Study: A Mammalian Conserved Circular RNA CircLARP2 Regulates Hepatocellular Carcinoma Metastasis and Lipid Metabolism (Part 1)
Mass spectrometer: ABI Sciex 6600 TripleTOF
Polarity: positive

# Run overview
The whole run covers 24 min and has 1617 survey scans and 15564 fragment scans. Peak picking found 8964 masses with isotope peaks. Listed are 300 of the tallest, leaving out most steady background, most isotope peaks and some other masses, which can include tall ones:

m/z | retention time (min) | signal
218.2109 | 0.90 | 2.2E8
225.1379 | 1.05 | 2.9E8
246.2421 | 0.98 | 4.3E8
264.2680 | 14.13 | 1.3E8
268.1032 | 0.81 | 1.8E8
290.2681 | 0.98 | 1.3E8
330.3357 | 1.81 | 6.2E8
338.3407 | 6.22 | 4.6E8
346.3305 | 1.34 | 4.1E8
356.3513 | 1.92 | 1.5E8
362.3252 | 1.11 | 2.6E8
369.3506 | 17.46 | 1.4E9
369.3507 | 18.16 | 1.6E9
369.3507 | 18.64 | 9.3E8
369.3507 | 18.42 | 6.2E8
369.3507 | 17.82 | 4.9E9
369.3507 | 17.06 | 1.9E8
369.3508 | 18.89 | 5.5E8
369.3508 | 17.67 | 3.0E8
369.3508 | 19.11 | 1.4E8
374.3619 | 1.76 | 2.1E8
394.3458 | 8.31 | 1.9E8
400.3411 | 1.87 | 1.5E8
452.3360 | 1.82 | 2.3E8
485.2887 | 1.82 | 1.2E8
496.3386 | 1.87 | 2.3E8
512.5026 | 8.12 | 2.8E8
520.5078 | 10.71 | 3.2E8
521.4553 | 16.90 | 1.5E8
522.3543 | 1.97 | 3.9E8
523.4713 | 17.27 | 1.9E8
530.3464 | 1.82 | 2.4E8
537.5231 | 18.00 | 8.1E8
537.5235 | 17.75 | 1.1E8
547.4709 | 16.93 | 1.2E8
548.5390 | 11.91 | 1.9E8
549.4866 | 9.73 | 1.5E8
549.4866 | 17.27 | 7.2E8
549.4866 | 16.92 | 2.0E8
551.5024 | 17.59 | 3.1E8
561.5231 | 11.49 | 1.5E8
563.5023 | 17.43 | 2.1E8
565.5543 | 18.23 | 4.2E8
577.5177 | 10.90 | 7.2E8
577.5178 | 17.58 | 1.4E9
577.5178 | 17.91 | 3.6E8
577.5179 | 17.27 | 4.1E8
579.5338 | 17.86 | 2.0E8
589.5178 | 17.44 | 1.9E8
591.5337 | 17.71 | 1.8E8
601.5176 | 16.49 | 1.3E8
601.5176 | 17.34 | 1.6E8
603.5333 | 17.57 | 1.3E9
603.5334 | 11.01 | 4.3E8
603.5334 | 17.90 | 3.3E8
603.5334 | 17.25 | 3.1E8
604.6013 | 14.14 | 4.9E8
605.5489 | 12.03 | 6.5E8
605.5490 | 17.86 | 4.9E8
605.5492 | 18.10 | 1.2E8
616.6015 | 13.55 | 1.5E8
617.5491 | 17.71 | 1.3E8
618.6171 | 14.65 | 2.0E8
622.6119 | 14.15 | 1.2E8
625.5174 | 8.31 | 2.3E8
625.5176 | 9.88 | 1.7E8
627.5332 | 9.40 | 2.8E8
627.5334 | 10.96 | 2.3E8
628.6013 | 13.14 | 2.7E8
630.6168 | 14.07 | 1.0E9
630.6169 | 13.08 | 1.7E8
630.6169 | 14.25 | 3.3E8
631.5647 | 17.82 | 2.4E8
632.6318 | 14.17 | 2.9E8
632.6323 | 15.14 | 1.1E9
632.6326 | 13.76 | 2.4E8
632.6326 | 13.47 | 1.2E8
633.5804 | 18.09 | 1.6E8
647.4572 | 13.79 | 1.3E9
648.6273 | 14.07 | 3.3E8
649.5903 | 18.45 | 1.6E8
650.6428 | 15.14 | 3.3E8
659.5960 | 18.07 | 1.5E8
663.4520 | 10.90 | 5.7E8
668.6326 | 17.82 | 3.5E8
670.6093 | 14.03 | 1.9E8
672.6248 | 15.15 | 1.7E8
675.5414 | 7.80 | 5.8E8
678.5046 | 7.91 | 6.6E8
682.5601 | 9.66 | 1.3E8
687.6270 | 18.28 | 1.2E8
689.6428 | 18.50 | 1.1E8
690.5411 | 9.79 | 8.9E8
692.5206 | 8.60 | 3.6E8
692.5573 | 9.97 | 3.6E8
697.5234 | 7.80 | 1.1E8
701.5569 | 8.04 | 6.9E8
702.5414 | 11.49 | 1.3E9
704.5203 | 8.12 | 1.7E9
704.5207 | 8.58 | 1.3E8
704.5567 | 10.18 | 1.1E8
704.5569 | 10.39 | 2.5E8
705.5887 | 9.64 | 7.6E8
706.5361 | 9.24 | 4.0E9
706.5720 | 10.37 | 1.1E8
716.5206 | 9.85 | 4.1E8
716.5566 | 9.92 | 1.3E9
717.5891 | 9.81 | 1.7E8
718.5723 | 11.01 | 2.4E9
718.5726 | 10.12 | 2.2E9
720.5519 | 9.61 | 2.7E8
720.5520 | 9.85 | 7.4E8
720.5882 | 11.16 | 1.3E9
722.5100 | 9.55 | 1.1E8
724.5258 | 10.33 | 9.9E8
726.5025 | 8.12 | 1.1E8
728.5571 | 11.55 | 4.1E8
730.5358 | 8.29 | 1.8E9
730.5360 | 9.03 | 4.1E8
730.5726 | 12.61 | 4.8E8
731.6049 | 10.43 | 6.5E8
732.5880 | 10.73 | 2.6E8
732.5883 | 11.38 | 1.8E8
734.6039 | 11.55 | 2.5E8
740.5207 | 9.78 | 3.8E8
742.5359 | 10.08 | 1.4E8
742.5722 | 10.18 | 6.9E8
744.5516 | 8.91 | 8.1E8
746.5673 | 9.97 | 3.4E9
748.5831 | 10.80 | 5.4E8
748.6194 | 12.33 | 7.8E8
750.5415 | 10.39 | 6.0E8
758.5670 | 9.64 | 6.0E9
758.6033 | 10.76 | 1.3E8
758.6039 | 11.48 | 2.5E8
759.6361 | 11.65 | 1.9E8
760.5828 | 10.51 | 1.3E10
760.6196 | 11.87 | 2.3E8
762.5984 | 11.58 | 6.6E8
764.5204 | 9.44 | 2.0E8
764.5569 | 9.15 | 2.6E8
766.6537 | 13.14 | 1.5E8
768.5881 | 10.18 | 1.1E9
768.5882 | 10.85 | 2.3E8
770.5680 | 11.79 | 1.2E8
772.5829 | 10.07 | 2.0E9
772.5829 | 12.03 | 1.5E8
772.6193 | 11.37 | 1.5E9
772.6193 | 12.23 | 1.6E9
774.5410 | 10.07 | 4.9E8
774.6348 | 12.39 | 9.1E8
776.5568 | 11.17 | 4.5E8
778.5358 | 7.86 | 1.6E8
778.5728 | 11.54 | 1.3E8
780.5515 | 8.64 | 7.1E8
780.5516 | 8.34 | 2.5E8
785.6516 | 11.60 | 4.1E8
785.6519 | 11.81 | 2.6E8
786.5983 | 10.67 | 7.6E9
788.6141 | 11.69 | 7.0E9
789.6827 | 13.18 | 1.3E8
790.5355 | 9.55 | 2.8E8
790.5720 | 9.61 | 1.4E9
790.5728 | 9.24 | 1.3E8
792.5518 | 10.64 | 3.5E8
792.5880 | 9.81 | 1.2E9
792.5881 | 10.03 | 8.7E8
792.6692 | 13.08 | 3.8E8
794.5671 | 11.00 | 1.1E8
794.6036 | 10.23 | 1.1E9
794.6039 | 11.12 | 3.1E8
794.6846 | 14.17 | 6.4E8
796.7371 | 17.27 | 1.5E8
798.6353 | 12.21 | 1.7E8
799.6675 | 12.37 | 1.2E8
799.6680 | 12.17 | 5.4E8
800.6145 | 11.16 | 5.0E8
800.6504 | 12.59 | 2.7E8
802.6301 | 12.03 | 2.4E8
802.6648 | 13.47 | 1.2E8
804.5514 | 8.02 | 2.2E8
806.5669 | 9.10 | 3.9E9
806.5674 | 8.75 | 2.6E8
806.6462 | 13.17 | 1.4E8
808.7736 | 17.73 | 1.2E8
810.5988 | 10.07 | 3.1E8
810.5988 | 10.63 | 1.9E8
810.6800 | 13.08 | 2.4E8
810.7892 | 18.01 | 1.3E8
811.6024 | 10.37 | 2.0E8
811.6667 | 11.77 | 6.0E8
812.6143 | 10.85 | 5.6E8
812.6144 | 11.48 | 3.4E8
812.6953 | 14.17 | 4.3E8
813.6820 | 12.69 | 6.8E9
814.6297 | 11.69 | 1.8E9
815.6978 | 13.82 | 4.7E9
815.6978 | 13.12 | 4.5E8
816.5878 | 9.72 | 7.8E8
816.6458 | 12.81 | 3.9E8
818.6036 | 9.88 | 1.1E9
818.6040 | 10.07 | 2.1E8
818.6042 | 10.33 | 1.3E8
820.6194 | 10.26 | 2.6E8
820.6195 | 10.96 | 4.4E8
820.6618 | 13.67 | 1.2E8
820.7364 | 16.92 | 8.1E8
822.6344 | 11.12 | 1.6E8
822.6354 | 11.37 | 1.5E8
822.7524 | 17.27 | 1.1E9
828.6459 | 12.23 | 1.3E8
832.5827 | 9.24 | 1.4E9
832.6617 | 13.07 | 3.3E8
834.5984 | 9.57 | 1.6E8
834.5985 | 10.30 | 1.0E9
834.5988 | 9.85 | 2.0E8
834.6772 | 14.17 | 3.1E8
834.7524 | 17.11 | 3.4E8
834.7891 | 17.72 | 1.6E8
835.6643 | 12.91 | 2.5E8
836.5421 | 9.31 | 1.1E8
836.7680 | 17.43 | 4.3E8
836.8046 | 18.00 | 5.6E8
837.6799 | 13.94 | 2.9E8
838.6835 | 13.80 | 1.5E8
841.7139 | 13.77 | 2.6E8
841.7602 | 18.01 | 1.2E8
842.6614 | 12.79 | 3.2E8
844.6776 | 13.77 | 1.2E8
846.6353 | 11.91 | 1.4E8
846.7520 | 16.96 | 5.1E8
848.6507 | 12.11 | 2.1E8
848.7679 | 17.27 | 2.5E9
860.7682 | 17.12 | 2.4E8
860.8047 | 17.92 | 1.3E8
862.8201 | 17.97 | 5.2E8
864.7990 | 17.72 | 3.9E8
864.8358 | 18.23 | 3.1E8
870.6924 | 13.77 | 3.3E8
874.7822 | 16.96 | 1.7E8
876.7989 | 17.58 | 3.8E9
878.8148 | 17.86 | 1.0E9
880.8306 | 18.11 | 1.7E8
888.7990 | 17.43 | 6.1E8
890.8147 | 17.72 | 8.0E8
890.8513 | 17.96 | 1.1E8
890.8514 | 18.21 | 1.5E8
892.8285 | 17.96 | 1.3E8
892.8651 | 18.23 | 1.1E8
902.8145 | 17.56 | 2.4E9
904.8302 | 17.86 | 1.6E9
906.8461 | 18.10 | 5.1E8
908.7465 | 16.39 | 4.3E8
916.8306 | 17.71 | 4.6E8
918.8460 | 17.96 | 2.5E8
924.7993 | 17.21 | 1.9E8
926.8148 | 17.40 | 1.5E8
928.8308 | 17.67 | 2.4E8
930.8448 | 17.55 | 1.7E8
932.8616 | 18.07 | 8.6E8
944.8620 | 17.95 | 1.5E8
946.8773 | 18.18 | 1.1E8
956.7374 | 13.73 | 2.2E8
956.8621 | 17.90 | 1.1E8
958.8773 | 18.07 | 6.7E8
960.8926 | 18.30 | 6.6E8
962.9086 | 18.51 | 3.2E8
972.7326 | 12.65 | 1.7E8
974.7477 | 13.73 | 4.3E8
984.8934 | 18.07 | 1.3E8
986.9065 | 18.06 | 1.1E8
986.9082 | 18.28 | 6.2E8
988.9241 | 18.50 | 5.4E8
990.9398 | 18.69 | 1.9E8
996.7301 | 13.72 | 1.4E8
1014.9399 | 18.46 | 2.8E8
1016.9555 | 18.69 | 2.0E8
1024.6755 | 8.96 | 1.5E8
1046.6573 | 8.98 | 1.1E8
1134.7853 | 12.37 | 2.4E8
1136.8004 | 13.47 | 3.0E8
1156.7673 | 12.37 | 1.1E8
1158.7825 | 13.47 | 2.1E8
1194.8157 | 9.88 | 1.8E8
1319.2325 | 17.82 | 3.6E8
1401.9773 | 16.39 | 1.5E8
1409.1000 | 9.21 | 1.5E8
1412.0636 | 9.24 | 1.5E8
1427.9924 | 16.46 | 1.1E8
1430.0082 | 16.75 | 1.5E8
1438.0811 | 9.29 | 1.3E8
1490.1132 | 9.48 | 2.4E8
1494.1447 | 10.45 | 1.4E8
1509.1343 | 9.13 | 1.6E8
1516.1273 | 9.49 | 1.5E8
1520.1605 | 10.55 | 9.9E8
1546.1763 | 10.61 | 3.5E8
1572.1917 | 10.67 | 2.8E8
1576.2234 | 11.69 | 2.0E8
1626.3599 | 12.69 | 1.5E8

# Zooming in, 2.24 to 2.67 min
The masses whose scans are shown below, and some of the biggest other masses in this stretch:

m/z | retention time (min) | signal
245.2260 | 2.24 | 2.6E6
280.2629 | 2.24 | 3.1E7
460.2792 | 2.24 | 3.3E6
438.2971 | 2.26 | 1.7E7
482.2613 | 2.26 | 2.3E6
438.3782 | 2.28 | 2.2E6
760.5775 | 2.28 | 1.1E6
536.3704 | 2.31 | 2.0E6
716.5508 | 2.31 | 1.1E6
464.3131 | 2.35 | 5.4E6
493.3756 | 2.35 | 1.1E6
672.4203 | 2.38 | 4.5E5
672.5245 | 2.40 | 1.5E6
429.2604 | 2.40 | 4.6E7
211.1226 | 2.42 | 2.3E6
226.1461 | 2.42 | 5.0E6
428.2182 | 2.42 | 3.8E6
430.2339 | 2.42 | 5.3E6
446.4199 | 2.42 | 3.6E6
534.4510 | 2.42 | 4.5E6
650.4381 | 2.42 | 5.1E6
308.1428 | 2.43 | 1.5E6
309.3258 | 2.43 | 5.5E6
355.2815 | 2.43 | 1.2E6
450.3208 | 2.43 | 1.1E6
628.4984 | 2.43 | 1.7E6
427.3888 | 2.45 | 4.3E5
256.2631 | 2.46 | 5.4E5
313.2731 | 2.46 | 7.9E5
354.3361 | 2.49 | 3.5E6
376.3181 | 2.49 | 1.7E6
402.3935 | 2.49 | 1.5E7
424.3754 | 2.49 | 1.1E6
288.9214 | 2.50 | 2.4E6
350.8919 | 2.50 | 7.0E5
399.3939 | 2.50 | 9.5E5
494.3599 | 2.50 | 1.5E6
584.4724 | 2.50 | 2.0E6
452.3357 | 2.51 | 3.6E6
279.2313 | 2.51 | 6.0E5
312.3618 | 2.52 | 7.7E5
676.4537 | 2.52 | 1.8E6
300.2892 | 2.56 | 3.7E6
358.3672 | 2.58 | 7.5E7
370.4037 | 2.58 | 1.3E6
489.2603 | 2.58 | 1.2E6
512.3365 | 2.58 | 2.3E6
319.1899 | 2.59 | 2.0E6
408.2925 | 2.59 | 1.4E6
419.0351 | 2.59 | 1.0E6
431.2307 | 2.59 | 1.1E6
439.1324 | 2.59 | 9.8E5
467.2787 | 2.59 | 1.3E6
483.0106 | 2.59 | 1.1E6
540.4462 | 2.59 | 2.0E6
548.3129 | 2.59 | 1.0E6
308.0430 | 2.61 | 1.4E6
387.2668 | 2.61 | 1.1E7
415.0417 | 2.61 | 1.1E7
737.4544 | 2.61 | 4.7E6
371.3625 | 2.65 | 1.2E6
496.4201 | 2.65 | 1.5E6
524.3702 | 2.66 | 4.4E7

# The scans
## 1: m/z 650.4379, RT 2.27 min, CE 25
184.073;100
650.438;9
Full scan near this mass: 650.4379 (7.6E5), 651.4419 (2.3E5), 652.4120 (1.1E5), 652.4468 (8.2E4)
Tentatively the lipid PC 25:1;O (C33H64NO9P, [M+H]+).
Peak formulas, by exact mass: 650.438 precursor | 184.073 C5H15NO4P+

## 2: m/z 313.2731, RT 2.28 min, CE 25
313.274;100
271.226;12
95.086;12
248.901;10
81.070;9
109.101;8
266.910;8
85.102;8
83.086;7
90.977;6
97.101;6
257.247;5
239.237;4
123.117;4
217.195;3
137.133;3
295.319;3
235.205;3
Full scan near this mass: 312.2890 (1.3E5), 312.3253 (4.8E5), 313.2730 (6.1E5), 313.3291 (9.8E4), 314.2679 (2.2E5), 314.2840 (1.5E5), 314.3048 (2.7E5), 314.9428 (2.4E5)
Likely the lipid MG 16:0 (C19H38O4, [M+H-H2O]+).
Peak formulas, by exact mass: 313.274 precursor | 271.226 C16H31O3+ | 239.237 C16H31O+ | 235.205 C16H27O+ | 217.195 C16H25+ | 137.133 C10H17+ | 123.117 C9H15+ | 109.101 C8H13+ | 97.101 C7H13+ | 95.086 C7H11+ | 85.102 C6H13+ | 83.086 C6H11+ | 81.070 C6H9+

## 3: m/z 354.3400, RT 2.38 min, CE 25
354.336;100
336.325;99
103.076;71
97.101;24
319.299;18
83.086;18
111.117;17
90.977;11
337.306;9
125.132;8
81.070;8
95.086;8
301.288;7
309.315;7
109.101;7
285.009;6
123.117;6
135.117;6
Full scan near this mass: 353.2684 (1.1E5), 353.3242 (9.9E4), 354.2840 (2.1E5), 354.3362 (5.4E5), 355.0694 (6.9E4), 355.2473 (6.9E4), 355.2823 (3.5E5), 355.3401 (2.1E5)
By mass alone: 135.117 C10H15+, 125.132 C9H17+, 123.117 C9H15+, 111.117 C8H15+, 109.101 C8H13+, 103.076 C5H11O2+, 97.101 C7H13+, 95.086 C7H11+, 83.086 C6H11+, 81.070 C6H9+.

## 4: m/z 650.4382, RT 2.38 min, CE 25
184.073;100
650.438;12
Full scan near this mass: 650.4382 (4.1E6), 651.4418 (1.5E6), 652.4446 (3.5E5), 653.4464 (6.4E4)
Ion formula C33H65NO9P+; adduct and structure open.
Peak formulas, by exact mass: 650.438 precursor | 184.073 C5H15NO4P+

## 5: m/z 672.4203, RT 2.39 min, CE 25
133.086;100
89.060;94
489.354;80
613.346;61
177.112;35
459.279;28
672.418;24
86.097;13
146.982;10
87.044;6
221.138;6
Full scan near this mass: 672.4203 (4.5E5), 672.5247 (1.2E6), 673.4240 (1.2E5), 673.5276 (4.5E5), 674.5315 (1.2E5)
Comes out with scan 1, and the two masses fit one molecule, C33H64NO9P, as [M+H]+ there and [M+Na]+ here. Tentatively the lipid PC 25:1;O (C33H64NO9P, [M+Na]+). The spectrum may be mixed.
Peak formulas, by exact mass: 672.418 precursor | 489.354 C28H50NaO5+ | 146.982 C2H5NaO4P+ | 87.044 C4H7O2+ | 86.097 C5H12N+

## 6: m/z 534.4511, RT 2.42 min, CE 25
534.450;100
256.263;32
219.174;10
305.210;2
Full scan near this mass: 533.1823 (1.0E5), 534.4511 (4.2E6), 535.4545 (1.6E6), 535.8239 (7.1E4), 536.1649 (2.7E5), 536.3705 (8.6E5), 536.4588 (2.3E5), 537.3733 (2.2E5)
Best ion formula, uncertain: C33H60NO4+.
Chance of each structure for C33H59NO4 [M+H]+: CCCCCCCCCCCCN(CCO)CCOC(=O)CCc1cc(C(C)(C)C)c(O)c(C(C)(C)C)c1 (in silico), p=13% | none of these, p=87%
Peak formulas, by exact mass: 534.450 precursor | 305.210 C19H29O3+ | 256.263 C16H34NO+ | 219.174 C15H23O+

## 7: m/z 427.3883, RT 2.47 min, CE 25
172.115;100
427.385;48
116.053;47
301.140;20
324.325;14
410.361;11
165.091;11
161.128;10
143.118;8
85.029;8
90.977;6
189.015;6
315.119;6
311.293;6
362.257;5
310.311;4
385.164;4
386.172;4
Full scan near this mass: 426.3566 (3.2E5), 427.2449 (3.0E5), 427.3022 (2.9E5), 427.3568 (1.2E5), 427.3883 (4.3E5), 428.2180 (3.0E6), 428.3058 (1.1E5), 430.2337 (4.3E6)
By mass alone: 161.128 C7H17N2O2+, 143.118 C7H15N2O+, 85.029 C4H5O2+. The spectrum may be mixed.

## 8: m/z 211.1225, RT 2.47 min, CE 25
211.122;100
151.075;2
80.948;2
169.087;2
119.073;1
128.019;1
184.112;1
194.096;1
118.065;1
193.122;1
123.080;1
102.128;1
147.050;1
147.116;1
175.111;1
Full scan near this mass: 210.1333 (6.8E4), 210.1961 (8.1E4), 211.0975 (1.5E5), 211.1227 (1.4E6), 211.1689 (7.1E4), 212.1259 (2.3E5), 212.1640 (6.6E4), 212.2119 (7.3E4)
Best ion formula, uncertain: C14H15N2+.

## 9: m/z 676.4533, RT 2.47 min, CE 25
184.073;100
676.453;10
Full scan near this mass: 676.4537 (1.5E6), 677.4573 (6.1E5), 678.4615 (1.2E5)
Ion C35H67NO9P+, likely [M+H]+ of C35H66NO9P; structure open.
Peak formulas, by exact mass: 676.453 precursor | 184.073 C5H15NO4P+

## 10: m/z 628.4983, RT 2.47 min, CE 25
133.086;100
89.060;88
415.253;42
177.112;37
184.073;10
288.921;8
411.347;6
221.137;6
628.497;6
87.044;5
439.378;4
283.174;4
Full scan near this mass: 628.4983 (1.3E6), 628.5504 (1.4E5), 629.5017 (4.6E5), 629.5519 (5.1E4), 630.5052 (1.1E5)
[M+NH4]+ of C32H66O10; a weak lead is CCCCCCCCCCCCCCOCCOCCOCCOCCOCCOCCOCCOCCOCCO or something close to it.
Peak formulas, by exact mass: 628.497 precursor | 415.253 C18H39O10+ | 283.174 C12H27O7+ | 177.112 C8H17O4+ | 133.086 C6H13O3+ | 89.060 C4H9O2+ | 87.044 C4H7O2+

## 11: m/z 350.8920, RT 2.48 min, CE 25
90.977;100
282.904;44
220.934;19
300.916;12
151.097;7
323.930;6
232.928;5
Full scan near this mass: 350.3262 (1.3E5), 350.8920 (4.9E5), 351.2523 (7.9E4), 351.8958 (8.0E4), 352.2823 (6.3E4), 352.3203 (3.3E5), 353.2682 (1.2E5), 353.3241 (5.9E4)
Reads as inorganic or metal-containing ion.

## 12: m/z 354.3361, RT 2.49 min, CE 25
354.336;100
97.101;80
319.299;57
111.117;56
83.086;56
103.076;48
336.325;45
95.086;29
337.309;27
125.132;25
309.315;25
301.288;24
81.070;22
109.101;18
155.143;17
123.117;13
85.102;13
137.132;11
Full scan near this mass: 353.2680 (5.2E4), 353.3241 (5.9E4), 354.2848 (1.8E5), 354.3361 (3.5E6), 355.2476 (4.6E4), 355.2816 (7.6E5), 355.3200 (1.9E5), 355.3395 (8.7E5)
Ion formula C22H44NO2+; adduct and structure open.
Peak formulas, by exact mass: 354.336 precursor | 336.325 C22H42NO+ | 319.299 C22H39O+ | 309.315 C21H41O+ | 301.288 C22H37+ | 155.143 C10H19O+ | 137.132 C10H17+ | 125.132 C9H17+ | 123.117 C9H15+ | 111.117 C8H15+ | 109.101 C8H13+ | 103.076 C5H11O2+ | 97.101 C7H13+ | 95.086 C7H11+ | 85.102 C6H13+ | 83.086 C6H11+ | 81.070 C6H9+

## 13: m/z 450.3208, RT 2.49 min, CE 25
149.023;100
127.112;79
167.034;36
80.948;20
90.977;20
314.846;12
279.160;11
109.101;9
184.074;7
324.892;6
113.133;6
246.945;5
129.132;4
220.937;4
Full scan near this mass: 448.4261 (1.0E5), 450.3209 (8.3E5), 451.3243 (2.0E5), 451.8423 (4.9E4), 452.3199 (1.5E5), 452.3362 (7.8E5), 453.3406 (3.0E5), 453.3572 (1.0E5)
Best ion formula, uncertain: C26H44NO5+. Class: Benzene and substituted derivatives.
Peak formulas, by exact mass: 279.160 C16H23O4+ | 167.034 C8H7O4+ | 149.023 C8H5O3+ | 127.112 C8H15O+ | 113.133 C8H17+ | 109.101 C8H13+

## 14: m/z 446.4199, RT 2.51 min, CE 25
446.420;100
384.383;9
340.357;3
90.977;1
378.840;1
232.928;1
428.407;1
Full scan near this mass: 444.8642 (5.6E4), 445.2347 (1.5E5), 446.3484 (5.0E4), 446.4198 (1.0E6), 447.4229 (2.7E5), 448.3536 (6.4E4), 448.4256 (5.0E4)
Ion C26H56NO4+, likely [M+H]+ of C26H55NO4; structure open.
Chance of each structure for C26H55NO4 [M+H]+: CCCCCCCCCCCCCCCCCCN(CCOCCO)CCOCCO, p=46% | none of these, p=54%
Peak formulas, by exact mass: 446.420 precursor | 384.383 C24H50NO2+ | 340.357 C22H46NO+

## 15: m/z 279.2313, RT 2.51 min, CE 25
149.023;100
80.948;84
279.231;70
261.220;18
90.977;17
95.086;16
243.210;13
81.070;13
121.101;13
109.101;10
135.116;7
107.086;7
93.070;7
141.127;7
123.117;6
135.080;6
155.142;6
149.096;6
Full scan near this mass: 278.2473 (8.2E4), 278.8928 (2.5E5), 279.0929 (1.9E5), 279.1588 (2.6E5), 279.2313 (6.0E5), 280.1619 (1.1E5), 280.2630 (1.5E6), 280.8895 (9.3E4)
Ion formula C18H31O2+; adduct and structure open. The spectrum may be mixed.

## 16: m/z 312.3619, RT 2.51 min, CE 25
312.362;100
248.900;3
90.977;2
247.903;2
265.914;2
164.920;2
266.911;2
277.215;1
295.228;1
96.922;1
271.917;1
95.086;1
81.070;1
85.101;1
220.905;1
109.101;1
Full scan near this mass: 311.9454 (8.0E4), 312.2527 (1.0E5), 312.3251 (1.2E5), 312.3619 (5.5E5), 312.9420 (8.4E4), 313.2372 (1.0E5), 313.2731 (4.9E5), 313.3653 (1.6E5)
By mass alone: 109.101 C8H13+, 95.086 C7H11+, 85.101 C6H13+, 81.070 C6H9+.

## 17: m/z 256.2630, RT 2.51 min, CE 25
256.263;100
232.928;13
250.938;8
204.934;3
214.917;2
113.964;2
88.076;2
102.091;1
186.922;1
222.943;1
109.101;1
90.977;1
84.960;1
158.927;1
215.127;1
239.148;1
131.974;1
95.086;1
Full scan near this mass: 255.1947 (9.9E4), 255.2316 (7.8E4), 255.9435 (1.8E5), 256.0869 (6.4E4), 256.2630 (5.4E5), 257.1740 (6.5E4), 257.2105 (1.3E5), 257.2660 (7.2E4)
Ion formula C16H34NO+; adduct and structure open. A better scan would help confirm this.

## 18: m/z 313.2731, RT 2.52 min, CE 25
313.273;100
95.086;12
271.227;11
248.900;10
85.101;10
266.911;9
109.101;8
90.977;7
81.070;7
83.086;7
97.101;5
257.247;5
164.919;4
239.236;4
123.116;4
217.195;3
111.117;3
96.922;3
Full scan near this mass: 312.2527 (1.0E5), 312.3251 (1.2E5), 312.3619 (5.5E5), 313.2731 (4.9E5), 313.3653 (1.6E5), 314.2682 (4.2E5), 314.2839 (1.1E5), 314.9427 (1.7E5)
Likely the lipid MG 16:0 (C19H38O4, [M+H-H2O]+).
Peak formulas, by exact mass: 313.273 precursor | 271.227 C16H31O3+ | 217.195 C16H25+ | 123.116 C9H15+ | 111.117 C8H15+ | 109.101 C8H13+ | 97.101 C7H13+ | 95.086 C7H11+ | 85.101 C6H13+ | 83.086 C6H11+ | 81.070 C6H9+

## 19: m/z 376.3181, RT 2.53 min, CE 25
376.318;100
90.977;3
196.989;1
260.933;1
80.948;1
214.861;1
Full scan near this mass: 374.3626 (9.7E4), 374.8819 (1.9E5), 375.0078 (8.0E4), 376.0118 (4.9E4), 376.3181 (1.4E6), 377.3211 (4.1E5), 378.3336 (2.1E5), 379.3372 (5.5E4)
Ion formula C22H43NNaO2+; adduct and structure open. Another ion of the same compound would help confirm this.

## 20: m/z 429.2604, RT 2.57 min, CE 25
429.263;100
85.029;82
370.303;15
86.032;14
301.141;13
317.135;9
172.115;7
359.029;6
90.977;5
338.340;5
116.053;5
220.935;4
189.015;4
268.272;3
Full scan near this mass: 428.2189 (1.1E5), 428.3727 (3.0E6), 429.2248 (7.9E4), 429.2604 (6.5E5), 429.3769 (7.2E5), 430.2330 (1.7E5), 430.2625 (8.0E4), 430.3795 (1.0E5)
[M+Na]+ of C24H38O5; a weak lead is 1-O-dodecyl 2-O-(2-ethoxyethyl) benzene-1,2-dicarboxylate, CCCCCCCCCCCCOC(=O)c1ccccc1C(=O)OCCOCC or something close to it. Another ion of the same compound would help confirm this. The spectrum may be mixed.
Peak formulas, by exact mass: 429.263 precursor | 317.135 C16H22NaO5+ | 301.141 C16H22NaO4+ | 189.015 C8H6NaO4+ | 85.029 C4H5O2+

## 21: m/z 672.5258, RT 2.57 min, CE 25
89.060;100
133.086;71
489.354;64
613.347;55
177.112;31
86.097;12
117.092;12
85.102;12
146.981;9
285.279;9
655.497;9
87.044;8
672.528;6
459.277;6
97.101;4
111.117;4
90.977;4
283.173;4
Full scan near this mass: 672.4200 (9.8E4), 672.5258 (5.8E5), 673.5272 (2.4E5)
Ion C34H74NO11+, likely [M+NH4]+ of C34H70O11; structure open.
Chance of each structure for C34H70O11 [M+NH4]+: CCCCCCCCCCCCCCOCCOCCOCCOCCOCCOCCOCCOCCOCCOCCO, p=44% | none of these, p=56%
Peak formulas, by exact mass: 672.528 precursor | 285.279 C18H37O2+ | 177.112 C8H17O4+ | 133.086 C6H13O3+ | 117.092 C6H13O2+ | 111.117 C8H15+ | 97.101 C7H13+ | 89.060 C4H9O2+ | 87.044 C4H7O2+ | 85.102 C6H13+

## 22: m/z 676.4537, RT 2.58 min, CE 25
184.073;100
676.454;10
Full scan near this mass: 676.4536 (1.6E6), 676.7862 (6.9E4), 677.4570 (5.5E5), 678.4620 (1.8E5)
Ion C35H67NO9P+, likely [M+H]+ of C35H66NO9P; structure open. Class: Glycerophospholipids.
Peak formulas, by exact mass: 676.454 precursor | 184.073 C5H15NO4P+

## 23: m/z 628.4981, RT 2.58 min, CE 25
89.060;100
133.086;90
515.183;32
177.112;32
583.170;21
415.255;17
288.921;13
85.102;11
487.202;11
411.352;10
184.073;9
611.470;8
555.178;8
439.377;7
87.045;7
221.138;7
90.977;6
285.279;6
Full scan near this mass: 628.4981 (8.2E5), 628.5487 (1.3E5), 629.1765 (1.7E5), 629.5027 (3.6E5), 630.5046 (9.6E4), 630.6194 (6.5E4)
[M+NH4]+ of C32H66O10; a weak lead is CCCCCCCCCCCCCCOCCOCCOCCOCCOCCOCCOCCOCCOCCO or something close to it. Class: Organooxygen compounds.
Chance of each structure for C32H66O10 [M+NH4]+: CCCCCCCCCCCCCCOCCOCCOCCOCCOCCOCCOCCOCCOCCO, p=40% | none of these, p=60%
Peak formulas, by exact mass: 415.255 C18H39O10+ | 285.279 C18H37O2+ | 221.138 C10H21O5+ | 177.112 C8H17O4+ | 133.086 C6H13O3+ | 89.060 C4H9O2+ | 87.045 C4H7O2+ | 85.102 C6H13+

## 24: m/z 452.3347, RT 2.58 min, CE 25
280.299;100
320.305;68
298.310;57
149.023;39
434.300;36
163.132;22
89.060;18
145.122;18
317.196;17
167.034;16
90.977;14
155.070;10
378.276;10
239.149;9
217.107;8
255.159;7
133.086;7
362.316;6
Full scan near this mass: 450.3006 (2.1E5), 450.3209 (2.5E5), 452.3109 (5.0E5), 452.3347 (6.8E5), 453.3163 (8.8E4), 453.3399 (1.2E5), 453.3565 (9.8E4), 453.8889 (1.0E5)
Ion formula C26H46NO5+; adduct and structure open. A better scan would help confirm this.
Peak formulas, by exact mass: 378.276 C23H38O4+• | 298.310 C19H40NO+ | 280.299 C19H38N+ | 255.159 C14H23O4+ | 217.107 C10H17O5+ | 167.034 C8H7O4+ | 163.132 C8H19O3+ | 155.070 C8H11O3+ | 149.023 C8H5O3+ | 145.122 C8H17O2+

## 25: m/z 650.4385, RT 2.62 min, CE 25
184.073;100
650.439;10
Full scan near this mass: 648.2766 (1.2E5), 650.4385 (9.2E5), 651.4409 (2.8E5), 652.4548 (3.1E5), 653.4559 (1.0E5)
Likely the lipid PC 25:1;O (C33H64NO9P, [M+H]+).
Peak formulas, by exact mass: 650.439 precursor | 184.073 C5H15NO4P+

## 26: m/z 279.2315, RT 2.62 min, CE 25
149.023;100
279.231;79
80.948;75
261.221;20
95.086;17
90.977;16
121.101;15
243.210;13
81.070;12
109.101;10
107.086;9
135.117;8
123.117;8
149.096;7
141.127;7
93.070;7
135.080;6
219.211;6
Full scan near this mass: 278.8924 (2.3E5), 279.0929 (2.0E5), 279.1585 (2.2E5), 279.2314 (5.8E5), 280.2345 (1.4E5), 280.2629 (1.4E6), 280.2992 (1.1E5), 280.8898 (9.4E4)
Ion formula C18H31O2+; adduct and structure open. The spectrum may be mixed.

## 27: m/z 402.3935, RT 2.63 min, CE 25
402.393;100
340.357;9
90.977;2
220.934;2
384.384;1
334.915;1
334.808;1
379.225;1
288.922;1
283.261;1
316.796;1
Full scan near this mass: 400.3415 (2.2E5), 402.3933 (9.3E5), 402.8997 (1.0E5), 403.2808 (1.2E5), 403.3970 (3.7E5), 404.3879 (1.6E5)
Ion formula C24H52NO3+; adduct and structure open. A better scan would help confirm this.
Chance of each structure: 2-[2-(2-hydroxyethoxy)ethyl-octadecylamino]ethanol, CCCCCCCCCCCCCCCCCCN(CCO)CCOCCO as [M+H]+, p=10% | tris(2-hydroxyethyl)-octadecylazanium, CCCCCCCCCCCCCCCCCC[N+](CCO)(CCO)CCO as [M]+, p=7% | CCCCCCCCCCCCCCCCCC[N+](CO)(CCO)CCCO as [M]+, p=3% | none of these, p=80%
Peak formulas, by exact mass: 402.393 precursor | 384.384 C24H50NO2+ | 340.357 C22H46NO+

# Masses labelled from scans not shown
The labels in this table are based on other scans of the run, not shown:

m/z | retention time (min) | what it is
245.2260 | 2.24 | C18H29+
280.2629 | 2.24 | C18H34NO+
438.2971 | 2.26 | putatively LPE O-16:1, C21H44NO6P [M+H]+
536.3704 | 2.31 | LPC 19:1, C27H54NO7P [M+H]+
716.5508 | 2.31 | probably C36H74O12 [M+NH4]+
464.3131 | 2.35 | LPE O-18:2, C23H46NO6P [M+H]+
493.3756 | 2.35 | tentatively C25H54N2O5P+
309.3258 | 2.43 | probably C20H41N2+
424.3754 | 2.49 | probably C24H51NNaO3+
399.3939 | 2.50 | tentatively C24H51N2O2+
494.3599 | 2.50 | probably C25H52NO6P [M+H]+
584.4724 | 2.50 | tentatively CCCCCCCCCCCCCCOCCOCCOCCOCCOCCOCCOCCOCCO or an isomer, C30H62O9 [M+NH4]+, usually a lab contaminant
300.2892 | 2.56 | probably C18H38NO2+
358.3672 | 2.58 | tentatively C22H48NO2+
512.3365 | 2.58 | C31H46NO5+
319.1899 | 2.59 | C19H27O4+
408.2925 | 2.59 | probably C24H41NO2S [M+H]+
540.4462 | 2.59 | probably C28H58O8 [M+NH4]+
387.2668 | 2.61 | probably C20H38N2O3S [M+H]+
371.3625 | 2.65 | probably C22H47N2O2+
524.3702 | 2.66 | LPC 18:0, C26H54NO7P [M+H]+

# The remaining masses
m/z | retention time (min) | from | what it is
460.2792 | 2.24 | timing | probably [M+Na]+ of the molecule that gives 438.2971 (putatively LPE O-16:1)
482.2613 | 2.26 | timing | probably [M+2Na-H]+ of the molecule that gives 438.2971 (putatively LPE O-16:1)
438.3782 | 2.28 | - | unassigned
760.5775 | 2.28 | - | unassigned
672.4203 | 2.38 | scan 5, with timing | probably [M+Na]+ of the molecule that gives 650.4381 (likely PC 25:1;O)
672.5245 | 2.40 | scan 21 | probably C34H70O11 [M+NH4]+
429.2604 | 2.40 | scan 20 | tentatively 1-O-dodecyl 2-O-(2-ethoxyethyl) benzene-1,2-dicarboxylate or an isomer, C24H38O5 [M+Na]+ (the spectrum may be mixed), usually a lab contaminant
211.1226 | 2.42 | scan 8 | tentatively C14H15N2+
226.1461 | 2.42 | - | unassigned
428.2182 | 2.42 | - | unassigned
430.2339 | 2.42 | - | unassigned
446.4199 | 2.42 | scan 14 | probably C26H55NO4 [M+H]+
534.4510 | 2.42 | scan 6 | tentatively C33H60NO4+
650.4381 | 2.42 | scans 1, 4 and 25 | likely PC 25:1;O, C33H64NO9P [M+H]+
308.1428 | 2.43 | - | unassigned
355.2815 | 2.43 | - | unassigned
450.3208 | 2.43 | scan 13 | tentatively C26H44NO5+
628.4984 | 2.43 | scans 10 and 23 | tentatively CCCCCCCCCCCCCCOCCOCCOCCOCCOCCOCCOCCOCCOCCO or an isomer, C32H66O10 [M+NH4]+, usually a lab contaminant
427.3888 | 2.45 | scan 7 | unassigned
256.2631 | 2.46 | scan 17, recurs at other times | probably C16H34NO+ (perhaps background, or a peak's tail)
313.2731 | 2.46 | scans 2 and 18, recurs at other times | likely MG 16:0, C19H38O4 [M+H-H2O]+ (perhaps background, or a peak's tail)
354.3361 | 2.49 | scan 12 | C22H44NO2+
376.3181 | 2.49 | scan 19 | probably C22H43NNaO2+
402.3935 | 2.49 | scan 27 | probably C24H52NO3+
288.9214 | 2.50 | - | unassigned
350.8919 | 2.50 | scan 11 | probably an inorganic or metal-containing ion
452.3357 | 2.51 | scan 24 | probably C26H46NO5+
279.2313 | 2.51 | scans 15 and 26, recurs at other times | probably C18H31O2+ (the spectrum may be mixed) (perhaps background, or a peak's tail)
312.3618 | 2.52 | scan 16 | unassigned
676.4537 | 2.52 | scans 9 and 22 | probably C35H66NO9P [M+H]+
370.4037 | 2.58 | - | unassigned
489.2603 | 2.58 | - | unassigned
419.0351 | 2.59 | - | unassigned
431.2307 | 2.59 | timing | probably [M+2Na-H]+ of the molecule that gives 387.2668 (C20H38N2O3S)
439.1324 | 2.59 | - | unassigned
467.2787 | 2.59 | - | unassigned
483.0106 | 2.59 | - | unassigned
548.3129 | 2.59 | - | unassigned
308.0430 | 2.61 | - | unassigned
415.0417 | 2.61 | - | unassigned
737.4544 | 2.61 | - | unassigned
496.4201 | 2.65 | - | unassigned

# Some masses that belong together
- At 2.26 min, 3 masses probably come from one molecule, putatively LPE O-16:1 (C21H44NO6P): 438.2971 [M+H]+, 460.2792 [M+Na]+ and 482.2613 [M+2Na-H]+.
- At 2.42 min, 2 masses probably come from one molecule, likely PC 25:1;O (C33H64NO9P): 650.4381 [M+H]+ and 672.4203 [M+Na]+.
- At 2.61 min, 2 masses probably come from one molecule, C20H38N2O3S: 387.2668 [M+H]+ and 431.2307 [M+2Na-H]+.